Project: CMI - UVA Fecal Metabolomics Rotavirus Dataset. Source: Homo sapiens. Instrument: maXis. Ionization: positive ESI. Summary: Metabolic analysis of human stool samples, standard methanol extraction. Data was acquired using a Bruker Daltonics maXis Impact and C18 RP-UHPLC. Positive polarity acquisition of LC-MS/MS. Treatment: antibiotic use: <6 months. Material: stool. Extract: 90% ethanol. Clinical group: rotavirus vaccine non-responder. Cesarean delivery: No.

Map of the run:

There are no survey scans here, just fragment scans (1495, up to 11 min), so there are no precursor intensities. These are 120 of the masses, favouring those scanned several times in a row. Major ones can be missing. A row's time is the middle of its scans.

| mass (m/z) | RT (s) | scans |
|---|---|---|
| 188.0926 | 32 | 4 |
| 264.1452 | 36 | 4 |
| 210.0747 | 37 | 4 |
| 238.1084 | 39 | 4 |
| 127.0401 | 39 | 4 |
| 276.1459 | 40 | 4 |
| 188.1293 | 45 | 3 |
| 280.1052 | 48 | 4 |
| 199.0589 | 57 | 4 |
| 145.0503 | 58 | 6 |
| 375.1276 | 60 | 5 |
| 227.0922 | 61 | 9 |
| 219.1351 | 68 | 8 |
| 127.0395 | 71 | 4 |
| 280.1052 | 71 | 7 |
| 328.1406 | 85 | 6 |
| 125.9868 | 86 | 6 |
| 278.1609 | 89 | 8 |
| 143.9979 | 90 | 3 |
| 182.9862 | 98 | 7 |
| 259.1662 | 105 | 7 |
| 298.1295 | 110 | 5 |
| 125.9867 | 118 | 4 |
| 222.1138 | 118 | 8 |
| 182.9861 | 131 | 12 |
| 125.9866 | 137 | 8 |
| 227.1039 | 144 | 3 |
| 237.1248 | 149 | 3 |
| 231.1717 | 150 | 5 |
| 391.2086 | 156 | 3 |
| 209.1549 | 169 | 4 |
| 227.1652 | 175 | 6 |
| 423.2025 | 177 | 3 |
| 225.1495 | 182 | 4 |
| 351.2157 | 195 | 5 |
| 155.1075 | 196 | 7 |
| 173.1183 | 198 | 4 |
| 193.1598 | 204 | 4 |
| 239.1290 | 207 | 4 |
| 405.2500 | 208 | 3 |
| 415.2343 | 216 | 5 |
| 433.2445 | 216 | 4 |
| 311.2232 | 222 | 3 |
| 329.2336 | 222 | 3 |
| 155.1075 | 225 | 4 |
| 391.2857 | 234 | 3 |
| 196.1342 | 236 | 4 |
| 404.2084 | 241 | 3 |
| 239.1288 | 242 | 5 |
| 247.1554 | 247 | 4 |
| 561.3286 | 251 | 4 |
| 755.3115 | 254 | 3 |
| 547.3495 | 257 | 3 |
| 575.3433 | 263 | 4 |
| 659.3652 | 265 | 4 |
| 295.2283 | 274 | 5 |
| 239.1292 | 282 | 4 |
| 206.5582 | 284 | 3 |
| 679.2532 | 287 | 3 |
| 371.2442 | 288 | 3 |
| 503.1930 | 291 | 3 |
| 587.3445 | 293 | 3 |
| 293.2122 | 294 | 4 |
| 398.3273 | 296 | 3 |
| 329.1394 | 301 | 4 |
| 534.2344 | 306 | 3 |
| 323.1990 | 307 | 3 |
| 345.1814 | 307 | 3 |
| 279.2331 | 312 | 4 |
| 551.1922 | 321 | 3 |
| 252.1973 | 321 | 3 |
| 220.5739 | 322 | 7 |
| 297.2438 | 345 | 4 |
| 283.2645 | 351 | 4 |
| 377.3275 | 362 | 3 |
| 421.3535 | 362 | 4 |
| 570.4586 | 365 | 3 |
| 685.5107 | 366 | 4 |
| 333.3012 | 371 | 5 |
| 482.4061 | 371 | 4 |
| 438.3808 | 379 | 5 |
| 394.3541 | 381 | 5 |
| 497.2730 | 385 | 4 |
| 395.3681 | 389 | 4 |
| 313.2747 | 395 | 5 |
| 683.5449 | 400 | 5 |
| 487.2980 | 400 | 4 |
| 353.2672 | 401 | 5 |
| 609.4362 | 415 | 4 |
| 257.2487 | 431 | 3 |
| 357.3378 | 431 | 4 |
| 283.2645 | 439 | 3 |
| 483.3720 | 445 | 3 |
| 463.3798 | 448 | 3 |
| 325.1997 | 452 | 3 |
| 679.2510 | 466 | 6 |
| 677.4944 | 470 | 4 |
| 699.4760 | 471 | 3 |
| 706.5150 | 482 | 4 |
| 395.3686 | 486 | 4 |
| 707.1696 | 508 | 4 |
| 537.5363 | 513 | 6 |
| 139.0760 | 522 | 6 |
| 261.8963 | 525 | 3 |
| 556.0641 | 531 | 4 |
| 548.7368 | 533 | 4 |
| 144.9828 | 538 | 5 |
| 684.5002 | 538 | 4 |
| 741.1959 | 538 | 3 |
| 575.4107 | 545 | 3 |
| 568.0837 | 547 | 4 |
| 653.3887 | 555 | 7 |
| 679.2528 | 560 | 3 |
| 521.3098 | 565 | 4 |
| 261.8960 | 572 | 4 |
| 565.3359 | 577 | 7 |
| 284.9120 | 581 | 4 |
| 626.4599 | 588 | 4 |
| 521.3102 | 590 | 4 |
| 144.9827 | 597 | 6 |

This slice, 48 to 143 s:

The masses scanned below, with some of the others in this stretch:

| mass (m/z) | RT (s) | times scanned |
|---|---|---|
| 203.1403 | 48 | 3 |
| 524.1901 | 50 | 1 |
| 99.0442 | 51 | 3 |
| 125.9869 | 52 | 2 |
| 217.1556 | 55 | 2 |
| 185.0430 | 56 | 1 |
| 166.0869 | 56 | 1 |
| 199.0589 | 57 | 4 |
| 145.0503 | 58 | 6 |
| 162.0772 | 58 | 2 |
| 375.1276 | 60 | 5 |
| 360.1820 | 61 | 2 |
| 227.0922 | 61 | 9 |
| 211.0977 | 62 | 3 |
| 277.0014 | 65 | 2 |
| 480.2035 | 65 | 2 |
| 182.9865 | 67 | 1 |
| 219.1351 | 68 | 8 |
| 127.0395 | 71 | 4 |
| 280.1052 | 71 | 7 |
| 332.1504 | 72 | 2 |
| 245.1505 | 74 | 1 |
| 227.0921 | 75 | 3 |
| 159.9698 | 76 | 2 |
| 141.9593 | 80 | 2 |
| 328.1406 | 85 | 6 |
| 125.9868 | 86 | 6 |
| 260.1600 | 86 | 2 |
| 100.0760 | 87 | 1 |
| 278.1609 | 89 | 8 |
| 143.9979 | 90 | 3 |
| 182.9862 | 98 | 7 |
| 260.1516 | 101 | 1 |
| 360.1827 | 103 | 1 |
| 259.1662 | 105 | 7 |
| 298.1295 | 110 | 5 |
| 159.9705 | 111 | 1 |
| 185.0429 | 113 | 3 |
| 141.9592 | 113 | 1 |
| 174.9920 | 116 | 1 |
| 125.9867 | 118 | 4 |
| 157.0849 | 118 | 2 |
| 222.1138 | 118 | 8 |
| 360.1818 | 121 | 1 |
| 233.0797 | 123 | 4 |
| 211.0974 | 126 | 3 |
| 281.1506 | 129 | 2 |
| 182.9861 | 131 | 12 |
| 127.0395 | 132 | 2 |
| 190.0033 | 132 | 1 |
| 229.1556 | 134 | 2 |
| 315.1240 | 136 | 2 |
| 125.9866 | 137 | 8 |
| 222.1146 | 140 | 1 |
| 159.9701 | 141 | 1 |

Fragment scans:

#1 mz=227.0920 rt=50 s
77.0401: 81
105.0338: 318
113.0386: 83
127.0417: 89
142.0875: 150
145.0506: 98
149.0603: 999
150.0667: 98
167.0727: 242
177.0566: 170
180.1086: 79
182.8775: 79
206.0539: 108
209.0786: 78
Ion C11H15O5+, likely [M+H]+ of C11H14O5; structure open. Estimated probability 0.79.
Fragment ions:
  m/z 105.0338 C7H5O+ loss of C4H10O4
  m/z 113.0386 C9H5+
  m/z 145.0506 C6H9O4+ loss of C5H6O
  m/z 149.0603 C9H9O2+ loss of C2H6O3
Ranked candidates for C11H14O5 [M+H]+:
  Genipin, COC(=O)C1=COC(O)C2C(CO)=CCC12 (0.34)
  C=C1C2OC(OC)C3C1C1OC1C3(CO)O2 (0.04)
  something else (0.62)

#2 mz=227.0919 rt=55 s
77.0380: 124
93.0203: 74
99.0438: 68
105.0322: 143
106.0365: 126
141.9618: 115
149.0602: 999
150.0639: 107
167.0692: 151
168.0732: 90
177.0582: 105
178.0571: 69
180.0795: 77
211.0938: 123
Ion formula probably C11H15O5+. Estimated probability 0.87.
Fragment ions:
  m/z 77.0380 C6H5+ loss of C5H10O5
  m/z 99.0438 C5H7O2+ loss of C6H8O3
  m/z 149.0602 C9H9O2+ loss of C2H6O3
Ranked candidates for C11H14O5 [M+H]+:
  Genipin, COC(=O)C1=COC(O)C2C(CO)=CCC12 (0.25)
  something else (0.75)

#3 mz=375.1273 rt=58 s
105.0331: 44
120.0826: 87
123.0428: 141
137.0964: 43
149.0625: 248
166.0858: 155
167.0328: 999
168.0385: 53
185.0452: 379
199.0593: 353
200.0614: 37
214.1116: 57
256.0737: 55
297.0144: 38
Ion formula probably C14H24NaO10+. Estimated probability 0.58.
Fragment ions:
  m/z 105.0331 C7H5O+
  m/z 123.0428 C5H8NaO2+
  m/z 137.0964 C9H13O+
  m/z 167.0328 C6H8NaO4+
  m/z 185.0452 C8H9O5+
  m/z 199.0593 C7H12NaO5+ loss of C7H12O5

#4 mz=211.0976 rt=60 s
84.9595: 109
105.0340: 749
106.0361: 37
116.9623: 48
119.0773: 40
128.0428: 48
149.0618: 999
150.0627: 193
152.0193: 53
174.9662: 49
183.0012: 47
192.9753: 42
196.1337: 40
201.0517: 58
Composition C11H15O4+; not identified further. A better scan would help confirm this. Much of the strong signal is not assigned to this ion.

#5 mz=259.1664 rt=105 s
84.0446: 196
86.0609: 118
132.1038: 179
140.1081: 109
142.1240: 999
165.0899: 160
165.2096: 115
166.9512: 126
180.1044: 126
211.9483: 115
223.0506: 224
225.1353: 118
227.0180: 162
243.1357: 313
Ion C12H23N2O4+, likely [M+H]+ of C12H22N2O4; structure open. A better scan would help confirm this. Estimated probability 0.74.
Fragment ions:
  m/z 84.0446 C4H6NO+ loss of C8H17NO3
  m/z 86.0609 C4H8NO+ loss of C8H15NO3
  m/z 140.1081 C8H14NO+ loss of C4H9NO3
  m/z 142.1240 C8H16NO+ loss of C4H7NO3
  m/z 225.1353 C12H19NO3+•
  m/z 243.1357 C11H19N2O4+ loss of CH4

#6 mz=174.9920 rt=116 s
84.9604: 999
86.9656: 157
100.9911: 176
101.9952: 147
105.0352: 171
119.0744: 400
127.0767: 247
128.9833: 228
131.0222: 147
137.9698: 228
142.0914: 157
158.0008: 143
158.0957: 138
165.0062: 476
Neutral losses: C2H2O3 to 100.9911.

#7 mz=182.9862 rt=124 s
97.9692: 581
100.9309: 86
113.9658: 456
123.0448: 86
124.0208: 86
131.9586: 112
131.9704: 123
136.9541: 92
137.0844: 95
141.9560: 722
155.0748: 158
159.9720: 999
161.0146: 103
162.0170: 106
Reads as inorganic or metal-containing ion. Estimated probability 0.80.

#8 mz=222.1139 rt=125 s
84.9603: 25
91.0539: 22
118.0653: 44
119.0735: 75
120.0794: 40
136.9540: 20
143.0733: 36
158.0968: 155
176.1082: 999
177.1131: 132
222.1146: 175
[M+H]+ of C12H15NO3; best candidate, uncertain: 2-(2-oxopropylamino)-3-phenylpropanoic acid, CC(=O)CNC(Cc1ccccc1)C(=O)O. Estimated probability 0.54.
Fragment ions:
  m/z 118.0653 C8H8N+ loss of C4H8O3
  m/z 158.0968 C11H12N+ loss of CH2O2 + H2O
  m/z 176.1082 C11H14NO+ loss of CH2O2
  m/z 222.1146 C12H16NO3+ precursor
Ranked candidates for C12H15NO3 [M+H]+:
  2-(2-oxopropylamino)-3-phenylpropanoic acid, CC(=O)CNC(Cc1ccccc1)C(=O)O (0.54)
  something else (0.46)

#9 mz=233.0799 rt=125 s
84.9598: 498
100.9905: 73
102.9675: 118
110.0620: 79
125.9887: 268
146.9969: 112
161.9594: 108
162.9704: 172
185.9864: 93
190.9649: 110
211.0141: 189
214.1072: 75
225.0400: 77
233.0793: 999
Ion formula probably C11H14NaO4+. A better scan would help confirm this. Much of the strong signal is not assigned to this ion.

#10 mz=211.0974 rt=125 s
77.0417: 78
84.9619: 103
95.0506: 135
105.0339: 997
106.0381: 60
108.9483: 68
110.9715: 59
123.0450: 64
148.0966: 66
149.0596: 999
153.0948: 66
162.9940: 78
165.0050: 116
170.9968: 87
[M+H]+ of C11H14O4, probably 2-(2-Hydroxyethoxy)ethyl benzoate, O=C(OCCOCCO)c1ccccc1. Estimated probability 0.71. Class: Benzene and substituted derivatives. A better scan would help confirm this.
Fragment ions:
  m/z 105.0339 C7H5O+ benzoyl
  m/z 123.0450 C7H7O2+ (*OC(=O)c1ccccc1)
  m/z 149.0596 C9H9O2+ (*CCOC(=O)c1ccccc1)
Ranked candidates for C11H14O4 [M+H]+:
  2-(2-Hydroxyethoxy)ethyl benzoate, O=C(OCCOCCO)c1ccccc1 (0.71)
  something else (0.29)

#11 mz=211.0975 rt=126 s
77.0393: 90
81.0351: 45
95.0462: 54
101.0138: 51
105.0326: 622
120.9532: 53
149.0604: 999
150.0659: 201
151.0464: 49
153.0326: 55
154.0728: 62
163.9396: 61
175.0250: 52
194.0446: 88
Ion C11H15O4+, likely [M+H]+ of C11H14O4; structure open. A better scan would help confirm this. Estimated probability 0.89.
Fragment ions:
  m/z 77.0393 C6H5+ loss of C5H10O4
  m/z 149.0604 C9H9O2+ loss of C2H6O2
Ranked candidates for C11H14O4 [M+H]+:
  2-(2-Hydroxyethoxy)ethyl benzoate, O=C(OCCOCCO)c1ccccc1 (0.34)
  2-(methoxymethoxy)ethyl benzoate, COCOCCOC(=O)c1ccccc1 (0.13)
  2-(1-hydroxyethoxy)ethyl benzoate, CC(O)OCCOC(=O)c1ccccc1 (0.04)
  something else (0.49)

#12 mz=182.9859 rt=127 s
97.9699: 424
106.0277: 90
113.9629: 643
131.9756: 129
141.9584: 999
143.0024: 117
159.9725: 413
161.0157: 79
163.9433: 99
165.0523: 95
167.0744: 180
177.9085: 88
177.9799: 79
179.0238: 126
Reads as inorganic or metal-containing ion. Estimated probability 0.80.

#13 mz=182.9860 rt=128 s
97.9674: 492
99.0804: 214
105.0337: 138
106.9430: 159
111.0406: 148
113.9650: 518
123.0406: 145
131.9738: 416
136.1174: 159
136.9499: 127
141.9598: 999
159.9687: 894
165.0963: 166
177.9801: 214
Reads as inorganic or metal-containing ion. Estimated probability 0.80.

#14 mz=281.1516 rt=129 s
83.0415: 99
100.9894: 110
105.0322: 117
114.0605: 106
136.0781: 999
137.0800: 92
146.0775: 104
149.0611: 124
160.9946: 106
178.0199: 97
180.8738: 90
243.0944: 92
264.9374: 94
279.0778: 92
Ion formula probably C14H21N2O4+. Much of the strong signal is not assigned to this ion.

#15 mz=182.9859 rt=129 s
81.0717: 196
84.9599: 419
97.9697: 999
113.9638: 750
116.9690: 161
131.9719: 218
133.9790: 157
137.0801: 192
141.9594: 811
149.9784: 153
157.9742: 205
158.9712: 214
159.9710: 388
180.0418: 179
Reads as inorganic or metal-containing ion. Estimated probability 0.65.

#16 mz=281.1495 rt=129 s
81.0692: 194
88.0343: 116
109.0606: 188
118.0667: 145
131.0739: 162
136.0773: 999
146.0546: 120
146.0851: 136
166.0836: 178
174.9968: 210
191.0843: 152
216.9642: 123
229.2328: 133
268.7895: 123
Ion formula probably C14H21N2O4+. A better scan would help confirm this. Much of the strong signal is not assigned to this ion.

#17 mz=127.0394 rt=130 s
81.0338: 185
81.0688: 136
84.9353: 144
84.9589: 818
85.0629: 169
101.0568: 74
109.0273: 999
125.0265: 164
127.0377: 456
Ion formula probably C6H7O3+. A better scan would help confirm this.

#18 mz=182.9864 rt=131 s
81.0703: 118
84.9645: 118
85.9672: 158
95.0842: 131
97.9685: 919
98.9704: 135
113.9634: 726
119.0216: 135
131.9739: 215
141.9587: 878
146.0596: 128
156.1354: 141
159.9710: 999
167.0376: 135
Reads as inorganic or metal-containing ion. A better scan would help confirm this. Estimated probability 0.77.

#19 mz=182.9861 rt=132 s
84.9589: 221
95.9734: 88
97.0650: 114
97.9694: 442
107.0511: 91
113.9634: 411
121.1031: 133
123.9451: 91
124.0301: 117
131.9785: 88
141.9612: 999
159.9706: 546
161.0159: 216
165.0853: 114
Reads as inorganic or metal-containing ion. Estimated probability 0.65.

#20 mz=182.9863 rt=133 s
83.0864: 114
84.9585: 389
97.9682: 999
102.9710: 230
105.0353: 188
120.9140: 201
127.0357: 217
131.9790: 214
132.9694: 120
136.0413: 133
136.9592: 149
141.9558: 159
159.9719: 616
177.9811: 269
Reads as inorganic or metal-containing ion. Estimated probability 0.65.

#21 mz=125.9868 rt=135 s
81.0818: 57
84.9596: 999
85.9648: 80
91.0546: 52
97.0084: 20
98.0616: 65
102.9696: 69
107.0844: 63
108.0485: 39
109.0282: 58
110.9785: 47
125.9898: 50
Probably not a sample metabolite as such: calcium adduct ion, CaC3H4NO2+. Estimated probability 0.65.

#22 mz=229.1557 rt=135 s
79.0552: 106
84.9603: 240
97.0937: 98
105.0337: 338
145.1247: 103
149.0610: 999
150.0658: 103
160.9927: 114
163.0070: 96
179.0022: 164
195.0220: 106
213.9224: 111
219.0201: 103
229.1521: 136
Fragments with one fitting formula: 79.0552 C6H7+.

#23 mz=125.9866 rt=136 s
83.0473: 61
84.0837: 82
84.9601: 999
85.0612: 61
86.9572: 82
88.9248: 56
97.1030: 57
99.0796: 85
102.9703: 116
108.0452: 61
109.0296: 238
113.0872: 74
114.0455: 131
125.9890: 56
Reads as inorganic or metal-containing ion. Estimated probability 0.80.

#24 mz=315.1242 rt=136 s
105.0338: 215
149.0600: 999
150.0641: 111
[M+H]+ of C18H18O5, probably Diethylene glycol dibenzoate, O=C(OCCOCCOC(=O)c1ccccc1)c1ccccc1. Estimated probability 0.84.
Fragment ions:
  m/z 105.0338 C7H5O+ benzoyl
  m/z 149.0600 C9H9O2+ (*CCOC(=O)c1ccccc1)
Ranked candidates for C18H18O5 [M+H]+:
  Diethylene glycol dibenzoate, O=C(OCCOCCOC(=O)c1ccccc1)c1ccccc1 (0.84)
  something else (0.16)

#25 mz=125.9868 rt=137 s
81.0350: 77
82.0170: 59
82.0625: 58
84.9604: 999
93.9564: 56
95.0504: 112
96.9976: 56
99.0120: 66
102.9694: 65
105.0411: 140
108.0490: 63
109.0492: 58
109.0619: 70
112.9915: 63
Reads as inorganic or metal-containing ion. A better scan would help confirm this. Estimated probability 0.78.

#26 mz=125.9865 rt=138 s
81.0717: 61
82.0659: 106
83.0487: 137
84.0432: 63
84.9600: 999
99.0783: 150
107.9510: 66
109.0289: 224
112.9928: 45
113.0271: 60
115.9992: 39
Reads as inorganic or metal-containing ion. Estimated probability 0.80.

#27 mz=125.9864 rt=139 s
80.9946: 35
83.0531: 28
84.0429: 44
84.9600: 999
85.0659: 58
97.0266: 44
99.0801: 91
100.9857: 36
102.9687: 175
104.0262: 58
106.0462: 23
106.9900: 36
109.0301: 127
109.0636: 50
Probably not a sample metabolite as such: calcium adduct ion, CaC3H4NO2+. Estimated probability 0.65.

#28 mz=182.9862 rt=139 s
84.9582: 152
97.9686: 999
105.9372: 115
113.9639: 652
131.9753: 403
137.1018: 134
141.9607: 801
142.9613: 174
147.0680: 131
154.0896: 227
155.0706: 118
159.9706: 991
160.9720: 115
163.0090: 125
Reads as inorganic or metal-containing ion. Estimated probability 0.65.

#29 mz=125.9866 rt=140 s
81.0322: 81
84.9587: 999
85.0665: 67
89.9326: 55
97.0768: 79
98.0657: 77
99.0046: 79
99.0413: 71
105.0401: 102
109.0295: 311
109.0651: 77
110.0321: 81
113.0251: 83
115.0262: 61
Reads as inorganic or metal-containing ion. A better scan would help confirm this. Estimated probability 0.78.

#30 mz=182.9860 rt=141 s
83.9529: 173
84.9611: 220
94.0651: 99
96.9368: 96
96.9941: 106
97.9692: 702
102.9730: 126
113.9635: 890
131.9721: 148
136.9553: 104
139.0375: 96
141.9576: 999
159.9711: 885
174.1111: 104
Reads as inorganic or metal-containing ion. Estimated probability 0.65.

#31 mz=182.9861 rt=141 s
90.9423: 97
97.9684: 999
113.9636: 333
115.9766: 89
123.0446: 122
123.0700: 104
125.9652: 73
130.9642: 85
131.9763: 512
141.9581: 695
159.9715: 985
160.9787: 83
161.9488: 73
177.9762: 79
Reads as inorganic or metal-containing ion. Estimated probability 0.80.

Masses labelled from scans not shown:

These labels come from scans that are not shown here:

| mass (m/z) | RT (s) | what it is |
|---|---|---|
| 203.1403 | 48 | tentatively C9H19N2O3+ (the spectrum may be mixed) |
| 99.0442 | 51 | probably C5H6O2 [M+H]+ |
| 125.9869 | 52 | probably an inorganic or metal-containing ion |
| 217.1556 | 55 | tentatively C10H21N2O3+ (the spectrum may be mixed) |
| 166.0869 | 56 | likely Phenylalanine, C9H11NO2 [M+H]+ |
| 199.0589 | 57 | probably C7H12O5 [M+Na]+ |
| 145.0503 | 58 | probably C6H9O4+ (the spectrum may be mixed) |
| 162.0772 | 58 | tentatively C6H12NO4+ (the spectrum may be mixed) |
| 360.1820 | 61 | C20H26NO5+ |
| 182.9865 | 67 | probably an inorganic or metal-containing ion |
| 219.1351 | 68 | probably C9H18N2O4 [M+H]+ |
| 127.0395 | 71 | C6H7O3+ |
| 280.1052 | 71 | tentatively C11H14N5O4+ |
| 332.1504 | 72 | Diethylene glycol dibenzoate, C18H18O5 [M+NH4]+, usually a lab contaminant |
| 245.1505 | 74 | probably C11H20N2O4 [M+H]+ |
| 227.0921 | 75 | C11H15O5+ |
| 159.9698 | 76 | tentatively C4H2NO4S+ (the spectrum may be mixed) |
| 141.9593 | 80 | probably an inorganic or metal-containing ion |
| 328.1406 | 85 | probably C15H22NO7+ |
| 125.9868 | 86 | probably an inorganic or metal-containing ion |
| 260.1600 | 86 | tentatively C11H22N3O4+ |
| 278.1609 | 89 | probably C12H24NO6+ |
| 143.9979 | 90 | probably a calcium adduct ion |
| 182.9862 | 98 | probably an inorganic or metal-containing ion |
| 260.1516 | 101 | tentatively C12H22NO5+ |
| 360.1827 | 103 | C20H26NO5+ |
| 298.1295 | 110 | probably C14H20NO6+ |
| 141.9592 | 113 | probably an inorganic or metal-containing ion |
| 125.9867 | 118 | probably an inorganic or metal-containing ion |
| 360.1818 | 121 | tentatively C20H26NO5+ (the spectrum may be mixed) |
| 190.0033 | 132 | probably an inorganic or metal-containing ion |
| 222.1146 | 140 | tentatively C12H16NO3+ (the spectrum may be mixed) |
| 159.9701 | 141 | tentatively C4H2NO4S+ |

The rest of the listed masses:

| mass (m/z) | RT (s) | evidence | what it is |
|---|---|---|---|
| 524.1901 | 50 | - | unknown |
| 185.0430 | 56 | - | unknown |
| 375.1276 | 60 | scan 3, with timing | probably [2M+Na]+ of the molecule that gives 199.0589 (C7H12O5) |
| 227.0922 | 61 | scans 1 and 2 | probably C11H14O5 [M+H]+ |
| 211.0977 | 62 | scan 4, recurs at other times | probably C11H15O4+ (the spectrum may be mixed) (perhaps background, or a peak's tail) |
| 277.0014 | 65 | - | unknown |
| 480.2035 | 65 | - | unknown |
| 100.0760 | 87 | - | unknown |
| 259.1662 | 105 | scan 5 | probably C12H22N2O4 [M+H]+ |
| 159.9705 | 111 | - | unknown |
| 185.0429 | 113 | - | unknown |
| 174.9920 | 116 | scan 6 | unknown |
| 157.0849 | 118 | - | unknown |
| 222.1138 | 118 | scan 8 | tentatively 2-(2-oxopropylamino)-3-phenylpropanoic acid, C12H15NO3 [M+H]+ |
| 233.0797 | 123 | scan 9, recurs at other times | tentatively C11H14NaO4+ (the spectrum may be mixed) (perhaps background, or a peak's tail) |
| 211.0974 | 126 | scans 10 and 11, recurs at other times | likely 2-(2-Hydroxyethoxy)ethyl benzoate, C11H14O4 [M+H]+, usually a lab contaminant (perhaps background, or a peak's tail) |
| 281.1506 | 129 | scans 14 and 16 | tentatively C14H21N2O4+ (the spectrum may be mixed) |
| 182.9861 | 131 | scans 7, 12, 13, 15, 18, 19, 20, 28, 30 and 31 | probably an inorganic or metal-containing ion |
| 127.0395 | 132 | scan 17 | tentatively C6H7O3+ |
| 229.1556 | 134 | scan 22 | unknown |
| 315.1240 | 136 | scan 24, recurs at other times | likely Diethylene glycol dibenzoate, C18H18O5 [M+H]+, usually a lab contaminant (perhaps background, or a peak's tail) |
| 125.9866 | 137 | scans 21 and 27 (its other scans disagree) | probably a calcium adduct ion |

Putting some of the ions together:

- At 57 s, 2 masses probably come from one molecule, C7H12O5: 199.0589 [M+Na]+ and 375.1276 [2M+Na]+.